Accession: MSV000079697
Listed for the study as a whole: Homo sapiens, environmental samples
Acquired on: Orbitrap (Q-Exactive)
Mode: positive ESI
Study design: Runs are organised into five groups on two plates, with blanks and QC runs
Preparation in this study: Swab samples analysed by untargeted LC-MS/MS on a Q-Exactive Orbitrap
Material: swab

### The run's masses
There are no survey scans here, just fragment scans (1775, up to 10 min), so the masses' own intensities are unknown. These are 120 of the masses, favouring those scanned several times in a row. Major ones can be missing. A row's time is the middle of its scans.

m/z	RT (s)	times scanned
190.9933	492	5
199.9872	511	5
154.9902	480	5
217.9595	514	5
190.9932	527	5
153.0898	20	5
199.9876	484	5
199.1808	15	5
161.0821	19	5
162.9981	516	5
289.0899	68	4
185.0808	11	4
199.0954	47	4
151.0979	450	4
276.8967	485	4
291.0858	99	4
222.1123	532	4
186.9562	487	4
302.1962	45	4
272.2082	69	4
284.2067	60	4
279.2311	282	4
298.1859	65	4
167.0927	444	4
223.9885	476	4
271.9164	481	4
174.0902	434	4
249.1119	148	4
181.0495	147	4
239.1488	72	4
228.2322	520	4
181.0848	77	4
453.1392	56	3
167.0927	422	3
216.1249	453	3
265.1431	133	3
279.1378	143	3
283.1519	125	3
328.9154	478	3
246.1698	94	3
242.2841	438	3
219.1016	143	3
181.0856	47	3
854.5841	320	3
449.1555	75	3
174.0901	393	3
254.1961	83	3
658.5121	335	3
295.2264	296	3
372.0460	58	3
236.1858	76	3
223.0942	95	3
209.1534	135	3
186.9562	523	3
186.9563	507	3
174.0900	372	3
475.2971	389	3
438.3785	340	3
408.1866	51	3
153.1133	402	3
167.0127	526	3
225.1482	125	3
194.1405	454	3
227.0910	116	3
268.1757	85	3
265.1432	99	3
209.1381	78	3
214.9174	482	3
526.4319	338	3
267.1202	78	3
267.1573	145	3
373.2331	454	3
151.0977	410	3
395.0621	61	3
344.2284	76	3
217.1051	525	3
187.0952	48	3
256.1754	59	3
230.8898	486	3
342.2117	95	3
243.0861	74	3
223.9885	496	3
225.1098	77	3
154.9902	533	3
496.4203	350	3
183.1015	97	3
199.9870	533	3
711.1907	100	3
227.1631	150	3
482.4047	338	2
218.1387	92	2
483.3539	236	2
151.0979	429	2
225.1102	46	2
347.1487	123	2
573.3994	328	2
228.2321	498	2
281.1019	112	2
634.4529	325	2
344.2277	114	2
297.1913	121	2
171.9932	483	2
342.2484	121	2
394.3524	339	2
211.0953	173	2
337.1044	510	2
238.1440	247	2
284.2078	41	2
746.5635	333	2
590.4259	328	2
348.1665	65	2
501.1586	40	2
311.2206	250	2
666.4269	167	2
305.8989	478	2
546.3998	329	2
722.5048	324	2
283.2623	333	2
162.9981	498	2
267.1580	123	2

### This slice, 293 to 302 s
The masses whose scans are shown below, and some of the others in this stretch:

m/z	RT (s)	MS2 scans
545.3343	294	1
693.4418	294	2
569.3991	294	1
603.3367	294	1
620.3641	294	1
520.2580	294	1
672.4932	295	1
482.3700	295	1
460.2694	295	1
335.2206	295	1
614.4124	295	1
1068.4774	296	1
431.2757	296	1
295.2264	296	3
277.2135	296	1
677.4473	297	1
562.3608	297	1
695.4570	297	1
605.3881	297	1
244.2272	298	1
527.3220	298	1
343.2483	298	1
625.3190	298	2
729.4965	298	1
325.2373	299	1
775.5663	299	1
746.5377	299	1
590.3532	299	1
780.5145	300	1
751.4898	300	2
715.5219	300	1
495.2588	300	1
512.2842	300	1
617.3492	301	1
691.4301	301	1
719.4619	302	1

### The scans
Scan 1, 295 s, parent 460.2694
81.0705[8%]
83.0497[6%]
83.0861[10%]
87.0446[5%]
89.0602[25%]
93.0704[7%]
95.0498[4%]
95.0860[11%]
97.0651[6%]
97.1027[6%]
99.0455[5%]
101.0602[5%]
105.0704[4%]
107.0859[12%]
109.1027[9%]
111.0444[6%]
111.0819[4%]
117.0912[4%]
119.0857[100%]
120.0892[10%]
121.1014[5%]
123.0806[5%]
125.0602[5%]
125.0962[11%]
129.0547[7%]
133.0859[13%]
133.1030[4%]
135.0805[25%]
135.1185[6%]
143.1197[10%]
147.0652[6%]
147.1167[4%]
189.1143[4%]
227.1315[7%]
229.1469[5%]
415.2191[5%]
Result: Best ion formula, uncertain: C26H38NO6+. Estimated probability 0.88.
Peak formulas, by exact mass: 81.0705 C6H9+; 83.0497 C5H7O+; 83.0861 C6H11+; 87.0446 C4H7O2+; 93.0704 C7H9+; 95.0498 C6H7O+; 95.0860 C7H11+; 97.0651 C6H9O+; 101.0602 C5H9O2+; 105.0704 C8H9+; 107.0859 C8H11+; 111.0444 C6H7O2+; 117.0912 C6H13O2+; 119.0857 C9H11+; 121.1014 C9H13+; 123.0806 C8H11O+; 125.0602 C7H9O2+; 125.0962 C8H13O+; 129.0547 C6H9O3+; 135.0805 C9H11O+; 147.0652 C6H11O4+; 147.1167 C11H15+

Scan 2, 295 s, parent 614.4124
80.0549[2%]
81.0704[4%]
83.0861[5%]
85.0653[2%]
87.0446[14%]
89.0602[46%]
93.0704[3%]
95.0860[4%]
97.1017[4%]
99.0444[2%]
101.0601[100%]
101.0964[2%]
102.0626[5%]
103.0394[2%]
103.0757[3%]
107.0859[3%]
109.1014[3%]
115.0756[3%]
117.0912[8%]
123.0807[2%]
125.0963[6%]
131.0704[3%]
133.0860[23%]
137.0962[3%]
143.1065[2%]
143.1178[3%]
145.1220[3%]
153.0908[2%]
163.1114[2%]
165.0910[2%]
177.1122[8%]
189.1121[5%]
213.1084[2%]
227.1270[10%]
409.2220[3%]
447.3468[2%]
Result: Fragments with one fitting formula: 125.0963 C8H13O+, 117.0912 C6H13O2+, 101.0601 C5H9O2+, 89.0602 C4H9O2+, 87.0446 C4H7O2+. Possible markers: 89.0602 (polyethylene glycol unit). No confident formula. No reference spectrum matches.

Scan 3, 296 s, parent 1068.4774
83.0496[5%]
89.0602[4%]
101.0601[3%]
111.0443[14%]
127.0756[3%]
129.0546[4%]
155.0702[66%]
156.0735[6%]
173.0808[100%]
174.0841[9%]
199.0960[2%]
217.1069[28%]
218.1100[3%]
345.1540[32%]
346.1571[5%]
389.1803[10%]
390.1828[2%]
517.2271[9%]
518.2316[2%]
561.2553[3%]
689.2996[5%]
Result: Fragments with one fitting formula: 111.0443 C6H7O2+, 83.0496 C5H7O+. No confident formula. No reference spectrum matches.

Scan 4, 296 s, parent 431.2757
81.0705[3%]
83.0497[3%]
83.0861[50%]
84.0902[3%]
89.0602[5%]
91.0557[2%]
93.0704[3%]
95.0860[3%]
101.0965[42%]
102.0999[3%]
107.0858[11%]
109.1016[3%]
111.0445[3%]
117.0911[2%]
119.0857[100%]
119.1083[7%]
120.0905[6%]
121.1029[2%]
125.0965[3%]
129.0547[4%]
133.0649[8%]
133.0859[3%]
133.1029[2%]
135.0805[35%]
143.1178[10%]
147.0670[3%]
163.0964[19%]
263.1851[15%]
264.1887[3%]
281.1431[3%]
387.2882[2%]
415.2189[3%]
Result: Best ion formula, uncertain: C24H40NaO5+. This ion alone may not settle the call. Estimated probability 0.53.
Peak formulas, by exact mass: 83.0861 C6H11+; 101.0965 C6H13O+; 107.0858 C8H11+; 119.0857 C9H11+; 133.0649 C9H9O+; 135.0805 C9H11O+; 163.0964 C7H15O4+; 263.1851 C13H27O5+

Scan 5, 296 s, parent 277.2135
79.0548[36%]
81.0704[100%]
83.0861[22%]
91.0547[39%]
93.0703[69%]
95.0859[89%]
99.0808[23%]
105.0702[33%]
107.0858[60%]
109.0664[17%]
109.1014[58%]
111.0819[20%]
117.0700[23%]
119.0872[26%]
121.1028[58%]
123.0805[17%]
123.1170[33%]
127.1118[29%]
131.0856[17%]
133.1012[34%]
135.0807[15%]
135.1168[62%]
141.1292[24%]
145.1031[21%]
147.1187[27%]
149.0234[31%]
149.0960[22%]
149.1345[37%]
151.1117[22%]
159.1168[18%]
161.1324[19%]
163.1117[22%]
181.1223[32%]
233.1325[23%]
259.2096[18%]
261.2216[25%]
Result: Fragments with one fitting formula: 127.1118 C8H15O+, 123.1170 C9H15+, 109.1014 C8H13+, 99.0808 C6H11O+, 95.0859 C7H11+, 83.0861 C6H11+, 81.0704 C6H9+. No confident formula. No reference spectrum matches.

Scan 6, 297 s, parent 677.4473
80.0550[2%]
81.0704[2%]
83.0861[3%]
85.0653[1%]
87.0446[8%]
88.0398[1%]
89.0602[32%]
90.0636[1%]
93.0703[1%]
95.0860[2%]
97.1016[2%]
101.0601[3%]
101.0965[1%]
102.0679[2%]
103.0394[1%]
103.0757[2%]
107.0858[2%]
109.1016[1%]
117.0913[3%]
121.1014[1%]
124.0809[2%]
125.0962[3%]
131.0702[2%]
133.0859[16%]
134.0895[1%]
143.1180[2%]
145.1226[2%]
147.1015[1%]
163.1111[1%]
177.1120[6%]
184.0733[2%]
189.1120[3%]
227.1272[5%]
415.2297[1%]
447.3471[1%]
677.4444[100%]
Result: Best ion formula, uncertain: C33H66NaO12+. This ion alone may not settle the call. Estimated probability 0.58.
Peak formulas, by exact mass: 81.0704 C6H9+; 83.0861 C6H11+; 87.0446 C4H7O2+; 89.0602 C4H9O2+; 95.0860 C7H11+; 97.1016 C7H13+; 101.0601 C5H9O2+; 101.0965 C6H13O+; 103.0394 C4H7O3+; 103.0757 C5H11O2+; 107.0858 C8H11+; 109.1016 C8H13+; 117.0913 C6H13O2+; 121.1014 C9H13+; 125.0962 C8H13O+; 131.0702 C6H11O3+; 145.1226 C8H17O2+; 177.1120 C8H17O4+; 189.1120 C9H17O4+; 227.1272 C12H19O4+; 677.4444 C33H66NaO12+ (precursor)

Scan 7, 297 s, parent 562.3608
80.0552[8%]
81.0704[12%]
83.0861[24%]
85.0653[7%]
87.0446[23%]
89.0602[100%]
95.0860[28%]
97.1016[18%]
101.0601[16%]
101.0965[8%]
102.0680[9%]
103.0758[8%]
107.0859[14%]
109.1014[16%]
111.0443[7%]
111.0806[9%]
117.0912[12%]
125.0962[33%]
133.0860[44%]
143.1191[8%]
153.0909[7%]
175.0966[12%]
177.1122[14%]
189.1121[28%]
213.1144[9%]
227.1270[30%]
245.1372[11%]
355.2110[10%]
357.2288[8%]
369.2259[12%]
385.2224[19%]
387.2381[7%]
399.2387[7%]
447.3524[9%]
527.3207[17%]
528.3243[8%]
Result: Best ion formula, uncertain: C28H52NO10+. A better scan would help confirm this. Estimated probability 0.71.
Peak formulas, by exact mass: 81.0704 C6H9+; 83.0861 C6H11+; 85.0653 C5H9O+; 87.0446 C4H7O2+; 89.0602 C4H9O2+; 95.0860 C7H11+; 97.1016 C7H13+; 101.0601 C5H9O2+; 101.0965 C6H13O+; 103.0758 C5H11O2+; 107.0859 C8H11+; 109.1014 C8H13+; 111.0443 C6H7O2+; 111.0806 C7H11O+; 117.0912 C6H13O2+; 125.0962 C8H13O+; 153.0909 C9H13O2+; 175.0966 C8H15O4+; 177.1122 C8H17O4+; 189.1121 C9H17O4+; 355.2110 C19H31O6+; 357.2288 C19H33O6+; 385.2224 C20H33O7+; 387.2381 C20H35O7+; 399.2387 C21H35O7+; 527.3207 C28H47O9+

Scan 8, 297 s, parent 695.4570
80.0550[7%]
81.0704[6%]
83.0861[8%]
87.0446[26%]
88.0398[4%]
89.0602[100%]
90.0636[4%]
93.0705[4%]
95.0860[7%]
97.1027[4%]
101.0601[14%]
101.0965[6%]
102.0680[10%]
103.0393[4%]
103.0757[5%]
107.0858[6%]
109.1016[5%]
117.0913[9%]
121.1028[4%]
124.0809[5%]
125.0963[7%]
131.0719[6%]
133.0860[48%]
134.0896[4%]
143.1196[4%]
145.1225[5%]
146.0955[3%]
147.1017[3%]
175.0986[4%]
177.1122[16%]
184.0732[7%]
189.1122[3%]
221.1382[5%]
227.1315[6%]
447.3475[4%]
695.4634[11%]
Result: Formula candidates: C35H67O13+ 0.56. Top candidate: [M+H]+ of C35H66O13. Under C35H67O13+: assigned product ions: 221.1382 C10H21O5+, 177.1122 C8H17O4+, 145.1225 C8H17O2+, 125.0963 C8H13O+, 117.0913 C6H13O2+, 109.1016 C8H13+, 107.0858 C8H11+, 103.0757 C5H11O2+, 103.0393 C4H7O3+, 101.0965 C6H13O+, 101.0601 C5H9O2+, 95.0860 C7H11+, 89.0602 C4H9O2+, 87.0446 C4H7O2+, 83.0861 C6H11+, 81.0704 C6H9+. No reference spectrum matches.

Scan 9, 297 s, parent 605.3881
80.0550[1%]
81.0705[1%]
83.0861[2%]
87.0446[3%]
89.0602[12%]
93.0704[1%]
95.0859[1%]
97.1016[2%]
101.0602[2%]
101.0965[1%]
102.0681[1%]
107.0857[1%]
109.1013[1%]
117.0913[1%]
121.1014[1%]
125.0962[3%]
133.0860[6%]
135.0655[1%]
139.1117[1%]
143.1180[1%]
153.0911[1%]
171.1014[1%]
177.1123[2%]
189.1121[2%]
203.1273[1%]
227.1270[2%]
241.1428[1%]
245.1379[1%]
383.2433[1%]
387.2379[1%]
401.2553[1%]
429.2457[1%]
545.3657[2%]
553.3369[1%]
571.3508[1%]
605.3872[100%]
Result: C29H58NaO11+; most likely C29H58O11 as [M+Na]+. No structure assigned. This ion alone may not settle the call. Estimated probability 0.72.
Peak formulas, by exact mass: 81.0705 C6H9+; 83.0861 C6H11+; 87.0446 C4H7O2+; 89.0602 C4H9O2+; 93.0704 C7H9+; 95.0859 C7H11+; 97.1016 C7H13+; 101.0602 C5H9O2+; 101.0965 C6H13O+; 107.0857 C8H11+; 109.1013 C8H13+; 117.0913 C6H13O2+; 121.1014 C9H13+; 125.0962 C8H13O+; 135.0655 C5H11O4+; 139.1117 C9H15O+; 153.0911 C9H13O2+; 171.1014 C9H15O3+; 177.1123 C8H17O4+; 189.1121 C9H17O4+; 203.1273 C10H19O4+; 241.1428 C13H21O4+; 245.1379 C12H21O5+; 429.2457 C20H38NaO8+; 545.3657 C27H54NaO9+; 605.3872 C29H58NaO11+ (precursor)

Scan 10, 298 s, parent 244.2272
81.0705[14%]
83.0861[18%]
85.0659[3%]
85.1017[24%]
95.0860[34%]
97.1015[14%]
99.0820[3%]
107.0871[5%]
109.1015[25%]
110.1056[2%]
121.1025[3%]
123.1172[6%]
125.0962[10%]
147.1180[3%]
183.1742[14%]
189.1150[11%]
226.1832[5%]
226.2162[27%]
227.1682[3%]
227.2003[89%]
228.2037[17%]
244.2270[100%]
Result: Tentatively N-lauroylethanolamine, CCCCCCCCCCCC(=O)NCCO or a related isomer (C14H29NO2, [M+H]+). Estimated probability 0.51.
Peak formulas, by exact mass: 81.0705 C6H9+; 83.0861 C6H11+; 85.1017 C6H13+; 95.0860 C7H11+; 97.1015 C7H13+; 109.1015 C8H13+; 123.1172 C9H15+; 125.0962 C8H13O+; 183.1742 C12H23O+; 226.2162 C14H28NO+; 227.2003 C14H27O2+; 244.2270 C14H30NO2+ (precursor)

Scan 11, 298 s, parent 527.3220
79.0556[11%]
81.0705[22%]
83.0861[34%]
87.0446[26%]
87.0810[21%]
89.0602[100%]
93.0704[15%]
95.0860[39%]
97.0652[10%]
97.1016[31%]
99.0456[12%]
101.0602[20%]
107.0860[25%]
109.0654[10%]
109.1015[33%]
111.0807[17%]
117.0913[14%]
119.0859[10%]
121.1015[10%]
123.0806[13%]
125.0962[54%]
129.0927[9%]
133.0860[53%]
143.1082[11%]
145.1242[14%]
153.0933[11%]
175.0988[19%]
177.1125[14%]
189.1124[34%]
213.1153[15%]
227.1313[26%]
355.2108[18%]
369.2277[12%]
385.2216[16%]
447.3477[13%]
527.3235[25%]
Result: Best ion formula, uncertain: C28H47O9+. Estimated probability 0.69.
Peak formulas, by exact mass: 81.0705 C6H9+; 83.0861 C6H11+; 87.0446 C4H7O2+; 87.0810 C5H11O+; 89.0602 C4H9O2+; 93.0704 C7H9+; 95.0860 C7H11+; 97.0652 C6H9O+; 97.1016 C7H13+; 101.0602 C5H9O2+; 107.0860 C8H11+; 109.0654 C7H9O+; 109.1015 C8H13+; 111.0807 C7H11O+; 117.0913 C6H13O2+; 119.0859 C9H11+; 121.1015 C9H13+; 123.0806 C8H11O+; 125.0962 C8H13O+; 177.1125 C8H17O4+; 189.1124 C9H17O4+; 355.2108 C19H31O6+; 369.2277 C20H33O6+; 385.2216 C20H33O7+; 527.3235 C28H47O9+ (precursor)

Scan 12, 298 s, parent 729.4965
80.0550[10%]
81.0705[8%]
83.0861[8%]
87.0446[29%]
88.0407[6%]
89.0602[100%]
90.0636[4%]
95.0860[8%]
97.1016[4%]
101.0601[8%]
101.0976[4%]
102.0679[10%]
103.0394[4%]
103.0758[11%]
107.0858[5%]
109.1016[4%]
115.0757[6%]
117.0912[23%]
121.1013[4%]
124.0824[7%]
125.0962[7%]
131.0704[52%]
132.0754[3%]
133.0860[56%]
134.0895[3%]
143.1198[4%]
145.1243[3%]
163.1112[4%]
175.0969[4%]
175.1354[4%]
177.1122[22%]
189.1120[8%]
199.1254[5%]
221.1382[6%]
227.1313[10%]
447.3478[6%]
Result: C36H73O14+; most likely C36H72O14 as [M+H]+. No structure assigned. A better scan would help confirm this. Estimated probability 0.73.
Peak formulas, by exact mass: 81.0705 C6H9+; 83.0861 C6H11+; 87.0446 C4H7O2+; 89.0602 C4H9O2+; 95.0860 C7H11+; 97.1016 C7H13+; 101.0601 C5H9O2+; 103.0394 C4H7O3+; 103.0758 C5H11O2+; 107.0858 C8H11+; 109.1016 C8H13+; 115.0757 C6H11O2+; 117.0912 C6H13O2+; 121.1013 C9H13+; 125.0962 C8H13O+; 131.0704 C6H11O3+; 177.1122 C8H17O4+; 189.1120 C9H17O4+; 221.1382 C10H21O5+
Chance of each structure for C36H72O14 [M+H]+: CC(O)COC(C)COC(C)COC(C)COC(C)COC(C)COC(C)COC(C)COC(C)COC(C)COC(C)COCCC(=O)O 0.06; CC(O)COC(C)COC(C)COC(C)COC(C)COC(C)COC(C)COC(C)COC(C)COC(C)COC(C)COC(C)C(=O)O (in silico) 0.04; none of these 0.90

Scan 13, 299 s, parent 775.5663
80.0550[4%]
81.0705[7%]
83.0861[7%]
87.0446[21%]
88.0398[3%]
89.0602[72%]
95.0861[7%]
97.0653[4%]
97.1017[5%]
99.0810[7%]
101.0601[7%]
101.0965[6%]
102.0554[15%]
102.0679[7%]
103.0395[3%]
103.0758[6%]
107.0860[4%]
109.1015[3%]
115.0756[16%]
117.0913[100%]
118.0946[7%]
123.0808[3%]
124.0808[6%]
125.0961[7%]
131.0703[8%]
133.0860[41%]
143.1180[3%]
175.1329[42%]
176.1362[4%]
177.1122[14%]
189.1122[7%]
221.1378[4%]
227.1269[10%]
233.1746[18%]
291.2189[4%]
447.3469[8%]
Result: Fragments with one fitting formula: 131.0703 C6H11O3+, 125.0961 C8H13O+, 117.0913 C6H13O2+, 115.0756 C6H11O2+, 103.0758 C5H11O2+, 102.0554 C4H8NO2+, 101.0965 C6H13O+, 101.0601 C5H9O2+, 99.0810 C6H11O+, 95.0861 C7H11+, 89.0602 C4H9O2+, 87.0446 C4H7O2+, 83.0861 C6H11+, 81.0705 C6H9+. Possible markers: 89.0602 (polyethylene glycol unit). No confident formula. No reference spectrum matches.

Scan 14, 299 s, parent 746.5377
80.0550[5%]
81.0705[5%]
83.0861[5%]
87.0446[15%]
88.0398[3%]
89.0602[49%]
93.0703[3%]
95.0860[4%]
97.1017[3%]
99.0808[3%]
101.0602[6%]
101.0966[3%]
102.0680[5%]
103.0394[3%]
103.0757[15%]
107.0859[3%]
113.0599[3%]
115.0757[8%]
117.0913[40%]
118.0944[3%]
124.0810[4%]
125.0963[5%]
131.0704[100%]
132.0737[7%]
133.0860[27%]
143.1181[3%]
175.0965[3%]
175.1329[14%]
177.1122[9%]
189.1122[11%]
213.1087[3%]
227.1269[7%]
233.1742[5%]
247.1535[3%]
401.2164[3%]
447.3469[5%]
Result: Fragments with one fitting formula: 131.0704 C6H11O3+, 125.0963 C8H13O+, 117.0913 C6H13O2+, 115.0757 C6H11O2+, 103.0757 C5H11O2+, 101.0602 C5H9O2+, 89.0602 C4H9O2+, 87.0446 C4H7O2+, 81.0705 C6H9+. Possible markers: 89.0602 (polyethylene glycol unit). Formula candidates: C40H76NO11+ 0.16. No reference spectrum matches.

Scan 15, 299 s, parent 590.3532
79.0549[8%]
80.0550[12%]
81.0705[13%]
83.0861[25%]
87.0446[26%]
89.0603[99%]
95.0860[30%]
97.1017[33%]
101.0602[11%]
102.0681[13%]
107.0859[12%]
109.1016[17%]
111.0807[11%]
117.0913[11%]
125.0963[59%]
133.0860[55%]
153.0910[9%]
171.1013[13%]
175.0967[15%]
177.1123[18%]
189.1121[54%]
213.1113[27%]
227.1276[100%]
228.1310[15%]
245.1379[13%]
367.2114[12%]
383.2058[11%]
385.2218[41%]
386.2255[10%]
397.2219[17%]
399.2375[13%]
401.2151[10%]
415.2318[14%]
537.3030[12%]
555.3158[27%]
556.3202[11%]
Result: Best ion formula, uncertain: C29H52NO11+.
Peak formulas, by exact mass: 79.0549 C6H7+; 81.0705 C6H9+; 83.0861 C6H11+; 87.0446 C4H7O2+; 89.0603 C4H9O2+; 95.0860 C7H11+; 97.1017 C7H13+; 101.0602 C5H9O2+; 107.0859 C8H11+; 109.1016 C8H13+; 111.0807 C7H11O+; 117.0913 C6H13O2+; 125.0963 C8H13O+; 153.0910 C9H13O2+; 171.1013 C9H15O3+; 175.0967 C8H15O4+; 177.1123 C8H17O4+; 189.1121 C9H17O4+; 227.1276 C12H19O4+; 245.1379 C12H21O5+; 367.2114 C20H31O6+; 383.2058 C20H31O7+; 385.2218 C20H33O7+; 397.2219 C21H33O7+; 399.2375 C21H35O7+; 415.2318 C21H35O8+; 555.3158 C29H47O10+

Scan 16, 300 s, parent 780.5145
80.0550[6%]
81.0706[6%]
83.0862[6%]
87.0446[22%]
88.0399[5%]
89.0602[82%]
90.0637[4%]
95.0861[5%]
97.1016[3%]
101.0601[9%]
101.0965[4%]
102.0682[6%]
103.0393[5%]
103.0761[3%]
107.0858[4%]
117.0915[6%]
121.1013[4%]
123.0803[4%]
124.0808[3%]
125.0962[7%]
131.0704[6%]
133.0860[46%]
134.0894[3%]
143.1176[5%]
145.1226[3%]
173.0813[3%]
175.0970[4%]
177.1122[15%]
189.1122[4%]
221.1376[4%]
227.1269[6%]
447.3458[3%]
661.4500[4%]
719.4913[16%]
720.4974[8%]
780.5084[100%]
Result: Precursor loses C2H4O2 to 720.4974. Fragments with one fitting formula: 131.0704 C6H11O3+, 125.0962 C8H13O+, 117.0915 C6H13O2+, 103.0393 C4H7O3+, 101.0601 C5H9O2+, 95.0861 C7H11+, 89.0602 C4H9O2+, 88.0399 C3H6NO2+, 87.0446 C4H7O2+, 83.0862 C6H11+, 81.0706 C6H9+. Possible markers: 89.0602 (polyethylene glycol unit). No confident formula. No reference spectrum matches.

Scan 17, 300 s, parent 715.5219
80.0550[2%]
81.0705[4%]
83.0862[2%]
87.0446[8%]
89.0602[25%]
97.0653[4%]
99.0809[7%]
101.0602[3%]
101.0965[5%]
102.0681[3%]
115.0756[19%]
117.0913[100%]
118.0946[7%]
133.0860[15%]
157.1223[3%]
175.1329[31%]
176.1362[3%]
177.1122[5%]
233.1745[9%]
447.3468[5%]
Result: [M+H]+ of C36H74O13; best candidate, uncertain: PPG (12), CC(O)COC(C)COC(C)COC(C)COC(C)COC(C)COC(C)COC(C)COC(C)COC(C)COC(C)COC(C)CO. A better scan would help confirm this. Estimated probability 0.57.
Peak formulas, by exact mass: 87.0446 C4H7O2+; 89.0602 C4H9O2+; 97.0653 C6H9O+; 99.0809 C6H11O+; 101.0965 C6H13O+; 115.0756 C6H11O2+; 117.0913 C6H13O2+; 175.1329 C9H19O3+; 177.1122 C8H17O4+; 233.1745 C12H25O4+
Chance of each structure for C36H74O13 [M+H]+: PPG (12), CC(O)COC(C)COC(C)COC(C)COC(C)COC(C)COC(C)COC(C)COC(C)COC(C)COC(C)COC(C)CO 0.57; none of these 0.43

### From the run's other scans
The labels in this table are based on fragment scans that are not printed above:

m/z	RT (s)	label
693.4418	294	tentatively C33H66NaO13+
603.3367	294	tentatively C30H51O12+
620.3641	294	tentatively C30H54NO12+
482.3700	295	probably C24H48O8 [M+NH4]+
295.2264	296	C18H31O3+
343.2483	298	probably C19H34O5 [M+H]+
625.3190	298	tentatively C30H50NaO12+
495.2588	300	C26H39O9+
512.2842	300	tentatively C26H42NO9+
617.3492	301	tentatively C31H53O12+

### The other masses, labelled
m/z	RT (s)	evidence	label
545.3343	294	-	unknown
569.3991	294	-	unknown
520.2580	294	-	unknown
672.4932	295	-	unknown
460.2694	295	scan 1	tentatively C26H38NO6+
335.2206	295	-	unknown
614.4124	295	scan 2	unknown
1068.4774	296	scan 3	unknown
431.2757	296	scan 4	tentatively C24H40NaO5+
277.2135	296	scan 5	unknown
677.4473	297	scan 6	tentatively C33H66NaO12+
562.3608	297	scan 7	tentatively C28H52NO10+
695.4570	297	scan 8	unknown
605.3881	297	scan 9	probably C29H58O11 [M+Na]+
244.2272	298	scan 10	tentatively N-lauroylethanolamine or an isomer, C14H29NO2 [M+H]+
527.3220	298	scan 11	tentatively C28H47O9+
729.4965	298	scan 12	probably C36H72O14 [M+H]+
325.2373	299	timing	probably [M+H-H2O]+ of the molecule that gives 343.2483 (C19H34O5)
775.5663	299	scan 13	unknown
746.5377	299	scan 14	unknown
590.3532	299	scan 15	tentatively C29H52NO11+
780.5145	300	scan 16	unknown
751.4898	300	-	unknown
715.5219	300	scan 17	tentatively PPG (12), C36H74O13 [M+H]+, usually a lab contaminant
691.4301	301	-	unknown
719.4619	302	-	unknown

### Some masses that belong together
- At 298 s, 2 masses probably come from one molecule, C19H34O5: 343.2483 [M+H]+ and 325.2373 [M+H-H2O]+.